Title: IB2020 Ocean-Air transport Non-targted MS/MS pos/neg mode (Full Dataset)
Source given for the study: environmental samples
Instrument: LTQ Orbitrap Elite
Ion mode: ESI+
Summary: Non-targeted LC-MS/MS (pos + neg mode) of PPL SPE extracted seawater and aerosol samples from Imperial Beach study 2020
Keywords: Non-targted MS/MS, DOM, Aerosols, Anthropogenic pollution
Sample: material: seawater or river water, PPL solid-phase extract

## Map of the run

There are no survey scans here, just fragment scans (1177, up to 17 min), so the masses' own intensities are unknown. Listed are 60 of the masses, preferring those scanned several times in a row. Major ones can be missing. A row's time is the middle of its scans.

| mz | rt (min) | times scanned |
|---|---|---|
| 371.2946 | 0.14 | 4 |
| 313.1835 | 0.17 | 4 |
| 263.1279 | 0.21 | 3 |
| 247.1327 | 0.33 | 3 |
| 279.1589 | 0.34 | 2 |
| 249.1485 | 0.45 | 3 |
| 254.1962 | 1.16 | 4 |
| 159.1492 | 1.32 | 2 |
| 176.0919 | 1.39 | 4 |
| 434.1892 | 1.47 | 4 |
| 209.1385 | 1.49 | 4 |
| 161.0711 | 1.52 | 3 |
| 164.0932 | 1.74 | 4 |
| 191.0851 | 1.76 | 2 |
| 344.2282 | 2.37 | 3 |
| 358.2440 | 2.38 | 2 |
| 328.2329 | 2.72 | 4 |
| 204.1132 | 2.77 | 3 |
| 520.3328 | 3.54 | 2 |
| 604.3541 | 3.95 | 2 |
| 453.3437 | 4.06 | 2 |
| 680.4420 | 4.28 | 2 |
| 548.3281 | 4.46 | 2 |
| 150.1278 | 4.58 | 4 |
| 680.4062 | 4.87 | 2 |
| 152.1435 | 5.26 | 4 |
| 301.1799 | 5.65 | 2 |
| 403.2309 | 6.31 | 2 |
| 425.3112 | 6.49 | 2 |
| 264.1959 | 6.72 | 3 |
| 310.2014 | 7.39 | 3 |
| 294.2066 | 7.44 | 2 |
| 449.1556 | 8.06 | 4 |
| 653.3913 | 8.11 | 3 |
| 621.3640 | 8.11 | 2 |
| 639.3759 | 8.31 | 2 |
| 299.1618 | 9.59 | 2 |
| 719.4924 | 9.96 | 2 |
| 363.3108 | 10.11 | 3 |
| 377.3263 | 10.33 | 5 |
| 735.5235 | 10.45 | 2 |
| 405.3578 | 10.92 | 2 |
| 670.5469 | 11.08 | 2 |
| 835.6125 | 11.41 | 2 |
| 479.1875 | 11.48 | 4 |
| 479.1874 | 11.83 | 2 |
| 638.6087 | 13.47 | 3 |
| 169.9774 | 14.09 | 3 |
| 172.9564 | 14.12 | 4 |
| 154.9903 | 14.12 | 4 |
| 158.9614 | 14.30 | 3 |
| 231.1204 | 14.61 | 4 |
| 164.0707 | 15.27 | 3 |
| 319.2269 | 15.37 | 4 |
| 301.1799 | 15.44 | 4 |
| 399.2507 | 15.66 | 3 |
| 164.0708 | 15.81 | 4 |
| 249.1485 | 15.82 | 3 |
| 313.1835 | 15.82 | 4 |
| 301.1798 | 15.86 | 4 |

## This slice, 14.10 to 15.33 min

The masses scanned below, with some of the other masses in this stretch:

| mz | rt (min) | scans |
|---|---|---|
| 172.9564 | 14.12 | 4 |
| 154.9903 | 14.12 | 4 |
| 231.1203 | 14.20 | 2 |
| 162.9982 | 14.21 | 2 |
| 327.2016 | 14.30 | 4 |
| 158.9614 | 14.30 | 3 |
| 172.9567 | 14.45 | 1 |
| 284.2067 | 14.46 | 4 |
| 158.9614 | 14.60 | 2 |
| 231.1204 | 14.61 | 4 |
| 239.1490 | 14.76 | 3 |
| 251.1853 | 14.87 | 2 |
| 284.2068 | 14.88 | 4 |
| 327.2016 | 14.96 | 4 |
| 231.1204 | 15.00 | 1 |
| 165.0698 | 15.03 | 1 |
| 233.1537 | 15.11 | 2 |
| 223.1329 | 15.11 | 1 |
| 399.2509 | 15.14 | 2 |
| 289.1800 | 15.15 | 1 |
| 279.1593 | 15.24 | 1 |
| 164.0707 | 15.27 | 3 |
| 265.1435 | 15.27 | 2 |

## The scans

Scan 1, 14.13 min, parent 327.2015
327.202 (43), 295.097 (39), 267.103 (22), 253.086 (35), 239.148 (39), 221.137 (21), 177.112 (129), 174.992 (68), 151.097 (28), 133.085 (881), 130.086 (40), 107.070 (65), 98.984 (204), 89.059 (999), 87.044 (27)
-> Likely heptaethylene glycol, OCCOCCOCCOCCOCCOCCOCCO or a close isomer (C14H30O8, [M+H]+). Confidence 0.81.
Peaks:
- 327.202 = C14H31O8+ (precursor)
- 177.112 = C8H17O4+
- 133.085 = C6H13O3+
- 107.070 = C4H11O3+
- 89.059 = C4H9O2+
Possible structures for C14H30O8 [M+H]+ (probability):
- heptaethylene glycol, OCCOCCOCCOCCOCCOCCOCCO (44%)
- none of these (56%)

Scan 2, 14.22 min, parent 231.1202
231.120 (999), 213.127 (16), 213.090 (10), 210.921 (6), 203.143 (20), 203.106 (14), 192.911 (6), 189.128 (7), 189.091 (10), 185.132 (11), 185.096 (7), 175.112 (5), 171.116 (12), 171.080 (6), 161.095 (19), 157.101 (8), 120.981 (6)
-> Composition C9H20NaO5+; not identified further. Another ion of the same compound would help confirm this.

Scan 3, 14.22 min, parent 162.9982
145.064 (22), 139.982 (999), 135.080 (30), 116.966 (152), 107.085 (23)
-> Likely inorganic or metal-containing ion. Confidence 0.80.

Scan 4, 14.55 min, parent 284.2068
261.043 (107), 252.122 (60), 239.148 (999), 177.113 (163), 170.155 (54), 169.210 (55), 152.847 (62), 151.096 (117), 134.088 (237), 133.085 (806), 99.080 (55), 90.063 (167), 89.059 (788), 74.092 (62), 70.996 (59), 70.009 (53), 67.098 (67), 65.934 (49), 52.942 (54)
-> C12H30NO6+; most likely C12H26O6 as [M+NH4]+. No structure assigned. Confidence 0.87. Likely class: Organooxygen compounds. This scan alone may not settle the call.
Peaks:
- 239.148 = C10H23O6+ (C2H7N lost)
- 151.096 = C6H15O4+
- 133.085 = C6H13O3+
- 99.080 = C6H11O+
- 89.059 = C4H9O2+
Possible structures for C12H26O6 [M+NH4]+ (probability):
- 3,6,9,12,15-Pentaoxaheptadecan-1-ol, CCOCCOCCOCCOCCOCCO (44%)
- none of these (56%)

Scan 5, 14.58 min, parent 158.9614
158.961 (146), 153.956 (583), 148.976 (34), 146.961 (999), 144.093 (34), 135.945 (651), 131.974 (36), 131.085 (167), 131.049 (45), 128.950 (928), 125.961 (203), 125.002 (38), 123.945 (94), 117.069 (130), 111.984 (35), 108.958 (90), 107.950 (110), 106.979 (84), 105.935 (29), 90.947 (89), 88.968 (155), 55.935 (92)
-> Likely salt cluster ion. Confidence 0.80.

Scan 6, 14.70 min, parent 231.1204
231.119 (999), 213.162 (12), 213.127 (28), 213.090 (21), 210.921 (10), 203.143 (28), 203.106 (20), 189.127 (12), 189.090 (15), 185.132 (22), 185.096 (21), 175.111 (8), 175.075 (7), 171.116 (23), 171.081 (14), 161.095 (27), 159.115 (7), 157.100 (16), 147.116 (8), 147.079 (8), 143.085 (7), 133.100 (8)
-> Composition C9H20NaO5+; not identified further. Another ion of the same compound would help confirm this.

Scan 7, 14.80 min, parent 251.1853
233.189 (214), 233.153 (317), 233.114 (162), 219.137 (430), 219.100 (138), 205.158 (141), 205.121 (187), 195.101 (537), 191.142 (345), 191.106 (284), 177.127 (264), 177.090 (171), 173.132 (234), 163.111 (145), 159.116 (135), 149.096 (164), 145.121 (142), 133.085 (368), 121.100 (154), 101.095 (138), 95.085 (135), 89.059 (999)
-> Tentatively Tetraethyleneglycol monobutyl ether, CCCCOCCOCCOCCOCCO or a related isomer (C12H26O5, [M+H]+).

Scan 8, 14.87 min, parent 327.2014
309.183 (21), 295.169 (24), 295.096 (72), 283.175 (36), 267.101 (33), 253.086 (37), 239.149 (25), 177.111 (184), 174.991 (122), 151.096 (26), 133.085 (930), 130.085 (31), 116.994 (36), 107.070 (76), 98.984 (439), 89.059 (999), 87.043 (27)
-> Likely heptaethylene glycol, OCCOCCOCCOCCOCCOCCOCCO or a close isomer (C14H30O8, [M+H]+). Confidence 0.81.
Peaks:
- 177.111 = C8H17O4+
- 133.085 = C6H13O3+
- 107.070 = C4H11O3+
- 89.059 = C4H9O2+
Possible structures for C14H30O8 [M+H]+ (probability):
- heptaethylene glycol, OCCOCCOCCOCCOCCOCCOCCO (44%)
- none of these (56%)

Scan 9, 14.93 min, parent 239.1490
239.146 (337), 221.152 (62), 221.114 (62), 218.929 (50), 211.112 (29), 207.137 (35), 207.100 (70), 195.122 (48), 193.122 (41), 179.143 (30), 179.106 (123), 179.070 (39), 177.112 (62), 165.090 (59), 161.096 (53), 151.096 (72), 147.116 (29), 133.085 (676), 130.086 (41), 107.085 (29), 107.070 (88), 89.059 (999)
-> Likely pentaethylene glycol, OCCOCCOCCOCCOCCO or a close isomer (C10H22O6, [M+H]+). Confidence 0.77. Likely class: Organooxygen compounds.
Peaks:
- 239.146 = C10H23O6+ (precursor)
- 195.122 = C8H19O5+ (C2H4O lost)
- 177.112 = C8H17O4+ (C2H6O2 lost)
- 151.096 = C6H15O4+ (C4H8O2 lost)
- 133.085 = C6H13O3+
- 107.070 = C4H11O3+
- 89.059 = C4H9O2+
Possible structures for C10H22O6 [M+H]+ (probability):
- pentaethylene glycol, OCCOCCOCCOCCOCCO (43%)
- none of these (57%)

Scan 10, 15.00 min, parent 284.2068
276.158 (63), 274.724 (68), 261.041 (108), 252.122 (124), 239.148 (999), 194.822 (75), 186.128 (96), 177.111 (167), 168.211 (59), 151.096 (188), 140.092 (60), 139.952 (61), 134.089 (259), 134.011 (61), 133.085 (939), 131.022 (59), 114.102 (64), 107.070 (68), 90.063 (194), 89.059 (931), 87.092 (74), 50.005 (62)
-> Tentatively 3,6,9,12,15-Pentaoxaheptadecan-1-ol, CCOCCOCCOCCOCCOCCO (C12H26O6, [M+NH4]+). Confidence 0.50. Likely class: Organooxygen compounds. This scan alone may not settle the call.
Peaks:
- 239.148 = C10H23O6+ (C2H7N lost)
- 151.096 = C6H15O4+
- 133.085 = C6H13O3+
- 107.070 = C4H11O3+
- 89.059 = C4H9O2+
Possible structures for C12H26O6 [M+NH4]+ (probability):
- 3,6,9,12,15-Pentaoxaheptadecan-1-ol, CCOCCOCCOCCOCCOCCO (50%)
- none of these (50%)

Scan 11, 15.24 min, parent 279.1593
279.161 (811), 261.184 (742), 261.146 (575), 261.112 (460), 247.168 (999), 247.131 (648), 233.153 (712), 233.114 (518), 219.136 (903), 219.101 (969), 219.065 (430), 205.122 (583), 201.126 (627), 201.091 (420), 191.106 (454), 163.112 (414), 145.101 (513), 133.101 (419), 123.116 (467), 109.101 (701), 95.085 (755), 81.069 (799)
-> Composition C16H23O4+; not identified further. Confidence 0.99.
Peaks:
- 279.161 = C16H23O4+ (precursor)
- 247.131 = C15H19O3+ (CH4O lost)
- 233.153 = C15H21O2+ (CH2O2 lost)
- 219.136 = C14H19O2+ (C2H4O2 lost)
- 219.101 = C13H15O3+ (C3H8O lost)
- 205.122 = C13H17O2+ (C3H6O2 lost)
- 201.126 = C14H17O+ (C2H6O3 lost)
- 201.091 = C13H13O2+
- 191.106 = C12H15O2+ (C4H8O2 lost)
- 145.101 = C11H13+
- 133.101 = C10H13+
- 123.116 = C9H15+
- 109.101 = C8H13+
- 95.085 = C7H11+
- 81.069 = C6H9+

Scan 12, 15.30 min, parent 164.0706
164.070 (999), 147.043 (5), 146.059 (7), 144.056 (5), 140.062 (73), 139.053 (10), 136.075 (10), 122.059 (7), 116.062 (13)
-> Ion formula probably C9H10NO2+.

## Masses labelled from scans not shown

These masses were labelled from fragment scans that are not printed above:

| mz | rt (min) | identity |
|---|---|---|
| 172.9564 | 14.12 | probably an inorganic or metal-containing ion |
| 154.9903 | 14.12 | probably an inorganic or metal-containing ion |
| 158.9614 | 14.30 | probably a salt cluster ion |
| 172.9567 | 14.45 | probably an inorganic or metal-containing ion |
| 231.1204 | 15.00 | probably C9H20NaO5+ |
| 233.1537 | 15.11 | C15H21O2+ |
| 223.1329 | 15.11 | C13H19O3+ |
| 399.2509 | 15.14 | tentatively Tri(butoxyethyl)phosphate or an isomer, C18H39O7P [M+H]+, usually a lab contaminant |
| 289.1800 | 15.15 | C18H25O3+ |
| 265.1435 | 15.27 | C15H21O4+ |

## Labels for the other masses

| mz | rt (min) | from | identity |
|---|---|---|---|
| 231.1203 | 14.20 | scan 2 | probably C9H20NaO5+ |
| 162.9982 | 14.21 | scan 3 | probably an inorganic or metal-containing ion |
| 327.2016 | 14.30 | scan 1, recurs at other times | likely heptaethylene glycol or an isomer, C14H30O8 [M+H]+, usually a lab contaminant (perhaps background, or a peak's tail) |
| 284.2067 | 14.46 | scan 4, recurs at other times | probably C12H26O6 [M+NH4]+ (perhaps background, or a peak's tail) |
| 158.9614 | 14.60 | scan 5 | probably a salt cluster ion |
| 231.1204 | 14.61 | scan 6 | probably C9H20NaO5+ |
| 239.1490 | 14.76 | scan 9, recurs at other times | likely pentaethylene glycol or an isomer, C10H22O6 [M+H]+, usually a lab contaminant (perhaps background, or a peak's tail) |
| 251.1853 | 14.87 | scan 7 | tentatively Tetraethyleneglycol monobutyl ether or an isomer, C12H26O5 [M+H]+, usually a lab contaminant |
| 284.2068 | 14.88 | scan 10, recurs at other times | tentatively 3,6,9,12,15-Pentaoxaheptadecan-1-ol, C12H26O6 [M+NH4]+, usually a lab contaminant (perhaps background, or a peak's tail) |
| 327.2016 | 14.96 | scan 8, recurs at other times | likely heptaethylene glycol or an isomer, C14H30O8 [M+H]+, usually a lab contaminant (perhaps background, or a peak's tail) |
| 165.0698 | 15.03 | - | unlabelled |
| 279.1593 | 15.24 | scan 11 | C16H23O4+ |
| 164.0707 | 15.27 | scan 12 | tentatively C9H10NO2+ |